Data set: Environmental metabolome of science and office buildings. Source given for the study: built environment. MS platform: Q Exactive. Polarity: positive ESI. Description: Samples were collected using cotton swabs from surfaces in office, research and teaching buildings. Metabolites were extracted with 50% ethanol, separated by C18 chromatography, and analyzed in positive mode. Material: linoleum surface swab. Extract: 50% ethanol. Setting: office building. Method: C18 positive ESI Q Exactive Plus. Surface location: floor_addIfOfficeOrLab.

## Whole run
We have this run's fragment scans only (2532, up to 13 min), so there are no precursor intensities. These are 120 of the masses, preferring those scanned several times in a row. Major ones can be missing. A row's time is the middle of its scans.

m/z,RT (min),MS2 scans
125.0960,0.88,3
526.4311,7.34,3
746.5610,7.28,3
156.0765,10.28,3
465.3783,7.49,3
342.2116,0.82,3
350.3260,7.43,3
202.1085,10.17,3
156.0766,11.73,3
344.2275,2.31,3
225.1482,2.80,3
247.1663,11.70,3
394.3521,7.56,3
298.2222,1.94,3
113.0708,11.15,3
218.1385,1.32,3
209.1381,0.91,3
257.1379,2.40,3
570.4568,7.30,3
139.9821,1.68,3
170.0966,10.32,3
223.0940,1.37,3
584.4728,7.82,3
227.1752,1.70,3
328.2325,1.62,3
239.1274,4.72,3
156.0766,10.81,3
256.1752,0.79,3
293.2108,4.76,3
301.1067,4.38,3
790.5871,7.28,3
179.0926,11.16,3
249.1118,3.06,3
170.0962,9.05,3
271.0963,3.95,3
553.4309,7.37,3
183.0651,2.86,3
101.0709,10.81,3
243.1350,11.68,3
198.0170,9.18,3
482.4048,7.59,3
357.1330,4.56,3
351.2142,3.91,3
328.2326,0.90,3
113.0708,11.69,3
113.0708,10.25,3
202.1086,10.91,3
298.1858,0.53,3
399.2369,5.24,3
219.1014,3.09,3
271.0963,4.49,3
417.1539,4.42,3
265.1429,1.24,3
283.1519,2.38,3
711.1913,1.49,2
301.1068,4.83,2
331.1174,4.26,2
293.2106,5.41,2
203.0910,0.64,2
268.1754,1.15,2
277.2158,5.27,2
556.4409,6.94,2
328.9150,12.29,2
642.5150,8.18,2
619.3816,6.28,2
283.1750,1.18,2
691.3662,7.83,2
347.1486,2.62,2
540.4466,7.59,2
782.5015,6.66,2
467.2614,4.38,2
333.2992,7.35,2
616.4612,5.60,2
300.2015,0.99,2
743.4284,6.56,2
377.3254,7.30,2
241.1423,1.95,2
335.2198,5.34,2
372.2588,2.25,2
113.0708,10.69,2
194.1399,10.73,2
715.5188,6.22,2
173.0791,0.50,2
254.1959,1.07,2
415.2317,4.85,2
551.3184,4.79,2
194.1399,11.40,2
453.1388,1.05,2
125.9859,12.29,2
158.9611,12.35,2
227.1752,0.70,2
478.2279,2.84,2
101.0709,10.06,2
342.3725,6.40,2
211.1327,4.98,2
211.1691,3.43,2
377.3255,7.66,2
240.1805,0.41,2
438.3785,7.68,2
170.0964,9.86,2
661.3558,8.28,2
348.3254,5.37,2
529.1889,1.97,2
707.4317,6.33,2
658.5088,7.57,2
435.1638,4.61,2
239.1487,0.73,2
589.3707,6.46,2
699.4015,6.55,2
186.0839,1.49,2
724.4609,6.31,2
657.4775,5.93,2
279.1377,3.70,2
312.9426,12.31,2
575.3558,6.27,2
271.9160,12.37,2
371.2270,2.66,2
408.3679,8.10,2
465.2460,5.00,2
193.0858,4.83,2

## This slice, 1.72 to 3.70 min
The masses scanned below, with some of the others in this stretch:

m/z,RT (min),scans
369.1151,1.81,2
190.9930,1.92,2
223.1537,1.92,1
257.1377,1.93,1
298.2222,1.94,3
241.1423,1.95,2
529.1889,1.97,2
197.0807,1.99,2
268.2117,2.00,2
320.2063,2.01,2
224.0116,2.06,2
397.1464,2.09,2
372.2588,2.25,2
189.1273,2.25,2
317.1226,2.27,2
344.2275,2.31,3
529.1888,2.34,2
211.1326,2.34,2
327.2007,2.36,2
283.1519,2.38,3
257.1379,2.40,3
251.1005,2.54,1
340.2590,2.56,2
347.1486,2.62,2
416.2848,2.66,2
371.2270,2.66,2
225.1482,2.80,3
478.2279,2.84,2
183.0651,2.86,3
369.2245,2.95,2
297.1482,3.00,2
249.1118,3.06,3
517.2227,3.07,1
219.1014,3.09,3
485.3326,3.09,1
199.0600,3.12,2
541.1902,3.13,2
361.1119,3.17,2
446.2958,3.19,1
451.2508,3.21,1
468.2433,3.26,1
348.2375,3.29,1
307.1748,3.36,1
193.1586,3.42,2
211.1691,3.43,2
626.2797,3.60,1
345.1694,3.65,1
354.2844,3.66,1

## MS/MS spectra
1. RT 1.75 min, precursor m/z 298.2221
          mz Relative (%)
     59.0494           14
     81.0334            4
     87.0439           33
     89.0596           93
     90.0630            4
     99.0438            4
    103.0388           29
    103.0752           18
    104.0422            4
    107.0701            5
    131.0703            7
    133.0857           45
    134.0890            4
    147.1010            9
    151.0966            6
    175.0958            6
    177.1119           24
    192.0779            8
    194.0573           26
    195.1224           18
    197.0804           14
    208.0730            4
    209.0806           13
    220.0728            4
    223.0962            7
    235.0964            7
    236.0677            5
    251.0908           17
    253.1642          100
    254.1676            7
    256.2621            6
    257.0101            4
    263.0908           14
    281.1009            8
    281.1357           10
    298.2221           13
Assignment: Tentative composition C13H32NO6+. Confidence 0.61.
Annotated peaks: 59.0494 C3H7O+; 81.0334 C5H5O+; 87.0439 C4H7O2+; 89.0596 C4H9O2+; 103.0388 C4H7O3+; 103.0752 C5H11O2+; 107.0701 C4H11O3+; 131.0703 C6H11O3+; 133.0857 C6H13O3+; 147.1010 C7H15O3+; 151.0966 C6H15O4+; 195.1224 C8H19O5+; 253.1642 C11H25O6+ loss of C2H7N; 298.2221 C13H32NO6+ (precursor)

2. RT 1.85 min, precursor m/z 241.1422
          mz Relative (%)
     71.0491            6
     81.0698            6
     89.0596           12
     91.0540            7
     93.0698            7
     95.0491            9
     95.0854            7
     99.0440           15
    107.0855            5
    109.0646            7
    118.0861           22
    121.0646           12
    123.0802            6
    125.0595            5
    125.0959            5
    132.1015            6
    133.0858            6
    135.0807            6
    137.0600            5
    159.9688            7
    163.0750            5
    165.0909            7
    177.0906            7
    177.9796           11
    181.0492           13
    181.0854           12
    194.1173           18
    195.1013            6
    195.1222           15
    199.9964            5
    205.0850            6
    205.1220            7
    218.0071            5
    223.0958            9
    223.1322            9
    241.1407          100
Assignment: Mass differences fit H2O to 223.1322, 2 H2O to 205.1220, C2H6O to 195.1013, C6H10O4 to 95.0854. Fragments with one fitting formula: 165.0909 C10H13O2+, 137.0600 C8H9O2+, 135.0807 C9H11O+, 133.0858 C6H13O3+, 132.1015 C6H14NO2+, 125.0959 C8H13O+, 125.0595 C7H9O2+, 123.0802 C8H11O+, 121.0646 C8H9O+, 118.0861 C5H12NO2+, 109.0646 C7H9O+, 107.0855 C8H11+, 99.0440 C5H7O2+, 95.0854 C7H11+, 95.0491 C6H7O+, 93.0698 C7H9+, 91.0540 C7H7+, 89.0596 C4H9O2+, 81.0698 C6H9+, 71.0491 C4H7O+. Often a marker: 133.0858 (polyethylene glycol unit), 91.0540 (benzyl or tropylium), 89.0596 (polyethylene glycol unit); isomers are possible.

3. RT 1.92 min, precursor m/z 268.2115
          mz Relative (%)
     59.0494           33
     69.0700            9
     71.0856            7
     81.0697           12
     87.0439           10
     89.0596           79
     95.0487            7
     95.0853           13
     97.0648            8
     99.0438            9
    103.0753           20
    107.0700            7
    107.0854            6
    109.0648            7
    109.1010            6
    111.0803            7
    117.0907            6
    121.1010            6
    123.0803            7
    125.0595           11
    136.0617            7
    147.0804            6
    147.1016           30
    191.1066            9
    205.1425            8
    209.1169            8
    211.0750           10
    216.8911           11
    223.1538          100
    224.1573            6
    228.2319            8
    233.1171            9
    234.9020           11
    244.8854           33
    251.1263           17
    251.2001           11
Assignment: C12H30NO5+; most likely C12H26O5 as [M+NH4]+. No structure assigned. Confidence 0.78.
Annotated peaks: 59.0494 C3H7O+; 69.0700 C5H9+; 71.0856 C5H11+; 81.0697 C6H9+; 87.0439 C4H7O2+; 89.0596 C4H9O2+; 95.0487 C6H7O+; 95.0853 C7H11+; 97.0648 C6H9O+; 99.0438 C5H7O2+; 103.0753 C5H11O2+; 107.0700 C4H11O3+; 107.0854 C8H11+; 109.0648 C7H9O+; 109.1010 C8H13+; 111.0803 C7H11O+; 117.0907 C6H13O2+; 121.1010 C9H13+; 123.0803 C8H11O+; 125.0595 C7H9O2+; 147.1016 C7H15O3+; 205.1425 C10H21O4+; 223.1538 C10H23O5+ loss of C2H7N

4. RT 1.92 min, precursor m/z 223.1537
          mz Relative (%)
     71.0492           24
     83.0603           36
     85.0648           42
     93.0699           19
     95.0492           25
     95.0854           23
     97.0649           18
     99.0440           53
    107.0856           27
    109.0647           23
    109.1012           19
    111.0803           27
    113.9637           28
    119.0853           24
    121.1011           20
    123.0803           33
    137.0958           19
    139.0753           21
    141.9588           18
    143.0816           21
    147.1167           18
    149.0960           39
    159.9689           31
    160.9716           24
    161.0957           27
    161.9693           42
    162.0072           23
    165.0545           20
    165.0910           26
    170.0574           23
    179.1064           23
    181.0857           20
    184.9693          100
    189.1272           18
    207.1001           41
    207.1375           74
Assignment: Tentative composition C10H23O5+. Some main peaks are unassigned, so the spectrum may be mixed.

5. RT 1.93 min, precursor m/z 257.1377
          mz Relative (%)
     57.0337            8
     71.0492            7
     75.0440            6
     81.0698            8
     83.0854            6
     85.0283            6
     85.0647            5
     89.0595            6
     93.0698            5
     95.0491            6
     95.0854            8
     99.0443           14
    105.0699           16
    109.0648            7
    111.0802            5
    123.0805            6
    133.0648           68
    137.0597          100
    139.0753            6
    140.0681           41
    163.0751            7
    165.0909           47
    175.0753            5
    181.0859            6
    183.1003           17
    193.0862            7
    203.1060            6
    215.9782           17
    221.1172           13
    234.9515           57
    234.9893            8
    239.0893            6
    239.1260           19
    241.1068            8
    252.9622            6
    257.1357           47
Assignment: Tentative composition C13H21O5+. Confidence 0.57.
Annotated peaks: 57.0337 C3H5O+; 71.0492 C4H7O+; 75.0440 C3H7O2+; 81.0698 C6H9+; 83.0854 C6H11+; 85.0283 C4H5O2+; 85.0647 C5H9O+; 89.0595 C4H9O2+; 93.0698 C7H9+; 95.0491 C6H7O+; 95.0854 C7H11+; 99.0443 C5H7O2+; 105.0699 C8H9+; 109.0648 C7H9O+; 111.0802 C7H11O+; 123.0805 C8H11O+; 133.0648 C9H9O+; 137.0597 C8H9O2+; 139.0753 C8H11O2+; 163.0751 C10H11O2+; 165.0909 C10H13O2+ loss of C3H8O3; 175.0753 C11H11O2+; 181.0859 C10H13O3+ loss of C3H8O2; 193.0862 C11H13O3+; 203.1060 C13H15O2+ loss of 3 H2O; 221.1172 C13H17O3+ loss of 2 H2O; 241.1068 C12H17O5+ loss of CH4; 257.1357 C13H21O5+ (precursor)
Candidates for C13H20O5 [M+H]+, with the chance of each: 2-[4-(3-Hydroxypropyl)-2-methoxyphenoxy]-1,3-propanediol, COc1cc(CCCO)ccc1OC(CO)CO (0.42); other (0.58)

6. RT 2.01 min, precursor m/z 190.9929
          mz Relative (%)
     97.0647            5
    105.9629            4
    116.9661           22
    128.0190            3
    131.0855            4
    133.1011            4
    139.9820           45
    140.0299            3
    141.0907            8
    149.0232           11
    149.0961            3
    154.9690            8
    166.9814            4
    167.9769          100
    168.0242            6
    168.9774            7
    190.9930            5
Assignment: Reads as inorganic or metal-containing ion. Confidence 0.80.

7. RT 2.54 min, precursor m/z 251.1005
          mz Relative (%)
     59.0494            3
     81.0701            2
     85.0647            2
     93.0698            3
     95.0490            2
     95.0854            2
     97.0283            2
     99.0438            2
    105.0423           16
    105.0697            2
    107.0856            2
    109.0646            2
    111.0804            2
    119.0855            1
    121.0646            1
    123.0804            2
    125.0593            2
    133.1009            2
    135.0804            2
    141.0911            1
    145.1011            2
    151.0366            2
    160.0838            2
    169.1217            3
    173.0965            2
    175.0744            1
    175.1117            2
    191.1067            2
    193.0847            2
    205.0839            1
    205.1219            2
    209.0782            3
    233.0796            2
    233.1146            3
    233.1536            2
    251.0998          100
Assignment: Mass differences fit C6H10O4 to 105.0423. Fragments with one fitting formula: 141.0911 C8H13O2+, 125.0593 C7H9O2+, 123.0804 C8H11O+, 121.0646 C8H9O+, 111.0804 C7H11O+, 109.0646 C7H9O+, 105.0697 C8H9+, 99.0438 C5H7O2+, 97.0283 C5H5O2+, 95.0854 C7H11+, 95.0490 C6H7O+, 93.0698 C7H9+, 85.0647 C5H9O+, 81.0701 C6H9+, 59.0494 C3H7O+.

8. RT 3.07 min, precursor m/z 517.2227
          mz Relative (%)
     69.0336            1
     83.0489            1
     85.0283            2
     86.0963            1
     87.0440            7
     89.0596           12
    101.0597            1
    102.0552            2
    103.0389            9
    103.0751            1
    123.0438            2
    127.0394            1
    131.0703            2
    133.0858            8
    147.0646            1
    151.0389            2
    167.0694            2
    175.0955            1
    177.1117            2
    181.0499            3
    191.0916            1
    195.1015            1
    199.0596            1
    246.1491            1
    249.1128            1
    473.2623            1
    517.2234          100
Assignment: Formula candidates: C19H37N2O14+ 0.24. Fragments with one fitting formula: 133.0858 C6H13O3+, 131.0703 C6H11O3+, 123.0438 C7H7O2+, 103.0389 C4H7O3+, 102.0552 C4H8NO2+, 101.0597 C5H9O2+, 89.0596 C4H9O2+, 87.0440 C4H7O2+, 86.0963 C5H12N+, 85.0283 C4H5O2+, 69.0336 C4H5O+. Often a marker: 133.0858 (polyethylene glycol unit), 89.0596 (polyethylene glycol unit); isomers are possible.

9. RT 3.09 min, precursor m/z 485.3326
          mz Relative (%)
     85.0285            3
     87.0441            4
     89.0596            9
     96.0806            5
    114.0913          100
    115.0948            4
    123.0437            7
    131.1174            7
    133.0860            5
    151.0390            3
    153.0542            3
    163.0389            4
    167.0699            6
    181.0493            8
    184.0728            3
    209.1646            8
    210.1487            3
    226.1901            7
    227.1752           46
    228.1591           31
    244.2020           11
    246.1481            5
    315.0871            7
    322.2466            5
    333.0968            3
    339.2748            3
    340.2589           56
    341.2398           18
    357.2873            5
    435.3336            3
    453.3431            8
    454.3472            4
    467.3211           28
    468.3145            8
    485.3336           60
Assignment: C24H45N4O6+; most likely C24H44N4O6 as [M+H]+. No structure assigned. Confidence 0.89. Class: Carboxylic acids and derivatives.
Annotated peaks: 96.0806 C6H10N+; 114.0913 C6H12NO+; 123.0437 C7H7O2+; 131.1174 C6H15N2O+; 167.0699 C9H11O3+; 181.0493 C9H9O4+; 209.1646 C12H21N2O+; 227.1752 C12H23N2O2+; 228.1591 C12H22NO3+; 244.2020 C12H26N3O2+; 246.1481 C15H20NO2+; 340.2589 C18H34N3O3+; 341.2398 C13H33N4O6+; 467.3211 C24H43N4O5+ loss of H2O; 485.3336 C24H45N4O6+ (precursor)

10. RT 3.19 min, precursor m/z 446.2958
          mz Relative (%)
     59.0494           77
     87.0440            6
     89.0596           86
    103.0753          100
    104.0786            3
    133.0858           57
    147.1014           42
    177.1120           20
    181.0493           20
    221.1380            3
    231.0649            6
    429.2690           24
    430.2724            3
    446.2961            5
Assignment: [M+NH4]+ of C19H40O10, probably nonaethylene glycol monomethyl ether, COCCOCCOCCOCCOCCOCCOCCOCCOCCO. Confidence 0.74.
Annotated peaks: 59.0494 C3H7O+; 87.0440 C4H7O2+; 89.0596 C4H9O2+; 103.0753 C5H11O2+ (*CCOCCOC); 133.0858 C6H13O3+; 147.1014 C7H15O3+ (*CCOCCOCCOC); 177.1120 C8H17O4+; 181.0493 C9H9O4+; 429.2690 C19H41O10+ loss of NH3; 446.2961 C19H44NO10+ (precursor)
Candidates for C19H40O10 [M+NH4]+, with the chance of each: nonaethylene glycol monomethyl ether, COCCOCCOCCOCCOCCOCCOCCOCCOCCO (0.74); other (0.26)

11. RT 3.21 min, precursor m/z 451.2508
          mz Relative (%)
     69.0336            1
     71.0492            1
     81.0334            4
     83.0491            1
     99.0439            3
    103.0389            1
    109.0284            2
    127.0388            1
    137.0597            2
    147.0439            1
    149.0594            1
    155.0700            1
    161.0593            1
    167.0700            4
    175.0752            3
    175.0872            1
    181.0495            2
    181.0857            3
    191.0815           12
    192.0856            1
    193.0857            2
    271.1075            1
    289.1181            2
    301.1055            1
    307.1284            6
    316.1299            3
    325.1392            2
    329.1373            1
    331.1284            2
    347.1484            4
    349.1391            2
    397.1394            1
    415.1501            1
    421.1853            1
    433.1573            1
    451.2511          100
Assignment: Appears at about the same time as scan 10, and the two masses fit one molecule, C19H40O10, as [M+NH4]+ there and [M+Na]+ here. The ion is then C19H40NaO10+.

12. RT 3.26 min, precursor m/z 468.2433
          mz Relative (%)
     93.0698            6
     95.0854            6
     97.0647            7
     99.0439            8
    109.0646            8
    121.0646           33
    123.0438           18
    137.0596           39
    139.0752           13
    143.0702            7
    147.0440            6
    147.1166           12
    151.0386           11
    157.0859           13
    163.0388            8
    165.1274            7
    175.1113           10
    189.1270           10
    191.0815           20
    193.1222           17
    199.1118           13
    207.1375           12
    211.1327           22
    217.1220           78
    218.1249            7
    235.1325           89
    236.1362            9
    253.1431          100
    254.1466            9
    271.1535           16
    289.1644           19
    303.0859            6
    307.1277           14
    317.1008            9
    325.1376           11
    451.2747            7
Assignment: C20H38NO11+; most likely C20H34O11 as [M+NH4]+. No structure assigned. Confidence 0.99.
Annotated peaks: 93.0698 C7H9+; 95.0854 C7H11+; 97.0647 C6H9O+; 99.0439 C5H7O2+; 109.0646 C7H9O+; 121.0646 C8H9O+; 123.0438 C7H7O2+; 137.0596 C8H9O2+; 139.0752 C8H11O2+; 143.0702 C7H11O3+; 147.0440 C9H7O2+; 147.1166 C11H15+; 151.0386 C8H7O3+; 157.0859 C8H13O3+; 163.0388 C9H7O3+; 165.1274 C11H17O+; 175.1113 C12H15O+; 189.1270 C13H17O+; 193.1222 C12H17O2+; 199.1118 C14H15O+; 207.1375 C13H19O2+; 211.1327 C12H19O3+; 217.1220 C14H17O2+; 235.1325 C14H19O3+; 253.1431 C14H21O4+; 271.1535 C14H23O5+; 289.1644 C14H25O6+

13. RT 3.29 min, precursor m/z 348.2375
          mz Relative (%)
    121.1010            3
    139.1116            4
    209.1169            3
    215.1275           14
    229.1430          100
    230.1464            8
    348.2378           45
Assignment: Tentative composition C17H34NO6+. Confidence 0.67.
Annotated peaks: 139.1116 C9H15O+; 215.1275 C11H19O4+; 229.1430 C12H21O4+; 348.2378 C17H34NO6+ (precursor)

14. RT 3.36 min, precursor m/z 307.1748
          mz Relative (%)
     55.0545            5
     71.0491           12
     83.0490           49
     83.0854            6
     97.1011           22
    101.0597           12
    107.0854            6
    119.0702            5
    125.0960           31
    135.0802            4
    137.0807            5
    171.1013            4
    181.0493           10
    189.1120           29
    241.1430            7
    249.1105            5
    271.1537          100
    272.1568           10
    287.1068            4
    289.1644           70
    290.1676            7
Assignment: C14H27O7+; most likely C14H26O7 as [M+H]+. No structure assigned. Confidence 0.99.
Annotated peaks: 55.0545 C4H7+; 71.0491 C4H7O+; 83.0490 C5H7O+; 83.0854 C6H11+; 97.1011 C7H13+; 101.0597 C5H9O2+; 107.0854 C8H11+; 119.0702 C5H11O3+; 125.0960 C8H13O+; 137.0807 C5H13O4+; 171.1013 C9H15O3+; 189.1120 C9H17O4+; 241.1430 C13H21O4+; 271.1537 C14H23O5+ loss of 2 H2O; 289.1644 C14H25O6+ loss of H2O
Candidates for C14H26O7 [M+H]+, with the chance of each: O=C(O)CCCCCCCC(=O)OCC(CO)(CO)CO (in silico) (0.12); other (0.88)

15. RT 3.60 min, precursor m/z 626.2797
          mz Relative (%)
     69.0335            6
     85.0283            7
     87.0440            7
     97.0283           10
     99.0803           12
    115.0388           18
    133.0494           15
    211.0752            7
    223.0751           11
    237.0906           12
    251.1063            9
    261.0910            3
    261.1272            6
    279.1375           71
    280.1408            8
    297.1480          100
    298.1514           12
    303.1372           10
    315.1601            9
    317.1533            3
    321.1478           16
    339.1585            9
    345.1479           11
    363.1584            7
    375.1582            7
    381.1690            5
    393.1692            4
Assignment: C30H44NO13+; most likely C30H40O13 as [M+NH4]+. No structure assigned. Confidence 0.99. Class: Lignan glycosides.
Annotated peaks: 69.0335 C4H5O+; 85.0283 C4H5O2+; 87.0440 C4H7O2+; 97.0283 C5H5O2+; 99.0803 C6H11O+; 115.0388 C5H7O3+; 133.0494 C5H9O4+; 211.0752 C14H11O2+; 223.0751 C15H11O2+; 237.0906 C16H13O2+; 251.1063 C17H15O2+; 261.1272 C19H17O+; 279.1375 C19H19O2+; 297.1480 C19H21O3+; 303.1372 C21H19O2+; 321.1478 C21H21O3+; 339.1585 C21H23O4+

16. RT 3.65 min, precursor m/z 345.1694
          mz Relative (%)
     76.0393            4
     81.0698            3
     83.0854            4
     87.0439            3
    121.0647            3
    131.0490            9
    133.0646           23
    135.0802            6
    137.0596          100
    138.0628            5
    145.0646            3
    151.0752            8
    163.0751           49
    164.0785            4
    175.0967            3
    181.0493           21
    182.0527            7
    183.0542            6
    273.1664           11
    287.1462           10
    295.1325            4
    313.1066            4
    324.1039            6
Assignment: Ion formula C20H25O5+; adduct and structure open. Confidence 1.00.
Annotated peaks: 131.0490 C9H7O+; 133.0646 C9H9O+; 135.0802 C9H11O+; 137.0596 C8H9O2+; 151.0752 C9H11O2+; 163.0751 C10H11O2+; 181.0493 C9H9O4+; 295.1325 C19H19O3+

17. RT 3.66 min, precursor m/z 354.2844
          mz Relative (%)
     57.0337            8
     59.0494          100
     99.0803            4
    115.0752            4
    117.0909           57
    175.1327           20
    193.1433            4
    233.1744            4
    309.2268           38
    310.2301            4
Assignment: C17H40NO6+; most likely C17H36O6 as [M+NH4]+. No structure assigned. Confidence 0.96.
Annotated peaks: 57.0337 C3H5O+; 59.0494 C3H7O+; 117.0909 C6H13O2+; 175.1327 C9H19O3+; 309.2268 C15H33O6+ loss of C2H7N
Candidates for C17H36O6 [M+NH4]+, with the chance of each: CCOCC(C)OCC(C)OCC(C)OCC(C)OCC(C)O (0.46); CCOC(C)COC(C)COC(C)COC(C)COC(C)CO (0.29); other (0.25)

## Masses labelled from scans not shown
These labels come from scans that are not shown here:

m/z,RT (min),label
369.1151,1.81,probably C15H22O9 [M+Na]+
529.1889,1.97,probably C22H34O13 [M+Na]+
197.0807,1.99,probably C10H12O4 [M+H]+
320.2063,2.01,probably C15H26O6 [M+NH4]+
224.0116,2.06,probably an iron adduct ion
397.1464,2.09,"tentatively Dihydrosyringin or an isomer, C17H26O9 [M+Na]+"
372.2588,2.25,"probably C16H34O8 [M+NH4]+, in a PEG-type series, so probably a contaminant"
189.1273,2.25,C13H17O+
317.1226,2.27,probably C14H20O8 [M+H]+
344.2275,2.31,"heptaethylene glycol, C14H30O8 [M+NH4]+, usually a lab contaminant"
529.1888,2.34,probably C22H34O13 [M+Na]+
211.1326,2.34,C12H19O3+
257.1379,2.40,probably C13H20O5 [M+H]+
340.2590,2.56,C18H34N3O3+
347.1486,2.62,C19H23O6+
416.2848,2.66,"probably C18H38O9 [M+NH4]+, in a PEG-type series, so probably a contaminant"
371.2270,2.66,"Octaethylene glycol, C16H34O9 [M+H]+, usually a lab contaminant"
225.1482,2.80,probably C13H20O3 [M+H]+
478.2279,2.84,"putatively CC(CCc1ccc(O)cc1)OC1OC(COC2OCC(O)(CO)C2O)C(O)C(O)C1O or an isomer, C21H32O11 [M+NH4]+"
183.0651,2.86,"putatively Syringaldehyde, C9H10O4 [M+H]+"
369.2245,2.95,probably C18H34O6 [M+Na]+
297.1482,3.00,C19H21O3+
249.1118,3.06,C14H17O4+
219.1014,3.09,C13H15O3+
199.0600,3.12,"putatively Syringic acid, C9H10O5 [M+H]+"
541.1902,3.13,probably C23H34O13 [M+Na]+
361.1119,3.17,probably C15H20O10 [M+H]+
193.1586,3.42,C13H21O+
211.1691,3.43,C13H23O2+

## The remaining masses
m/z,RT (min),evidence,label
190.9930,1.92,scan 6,probably an inorganic or metal-containing ion
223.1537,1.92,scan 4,tentatively C10H23O5+ (the spectrum may be mixed)
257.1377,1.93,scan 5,tentatively C13H21O5+
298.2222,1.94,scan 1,tentatively C13H32NO6+
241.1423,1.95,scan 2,unknown
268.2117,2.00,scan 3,probably C12H26O5 [M+NH4]+
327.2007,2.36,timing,"probably [M+H]+ of the molecule that gives 344.2275 (heptaethylene glycol), usually a lab contaminant"
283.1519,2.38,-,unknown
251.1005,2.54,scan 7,unknown
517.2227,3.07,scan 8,unknown
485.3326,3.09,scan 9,probably C24H44N4O6 [M+H]+
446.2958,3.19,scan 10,"likely nonaethylene glycol monomethyl ether, C19H40O10 [M+NH4]+, usually a lab contaminant"
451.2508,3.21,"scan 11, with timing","probably [M+Na]+ of the molecule that gives 446.2958 (likely nonaethylene glycol monomethyl ether), usually a lab contaminant"
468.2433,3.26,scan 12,probably C20H34O11 [M+NH4]+
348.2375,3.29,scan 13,tentatively C17H34NO6+
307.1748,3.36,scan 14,probably C14H26O7 [M+H]+
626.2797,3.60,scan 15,probably C30H40O13 [M+NH4]+
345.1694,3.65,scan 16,C20H25O5+
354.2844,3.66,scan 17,probably C17H36O6 [M+NH4]+

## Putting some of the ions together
- At 2.31 min, 2 masses probably come from one molecule, heptaethylene glycol (C14H30O8), usually a lab contaminant: 344.2275 [M+NH4]+ and 327.2007 [M+H]+.
- At 3.19 min, 2 masses probably come from one molecule, likely nonaethylene glycol monomethyl ether (C19H40O10), usually a lab contaminant: 446.2958 [M+NH4]+ and 451.2508 [M+Na]+.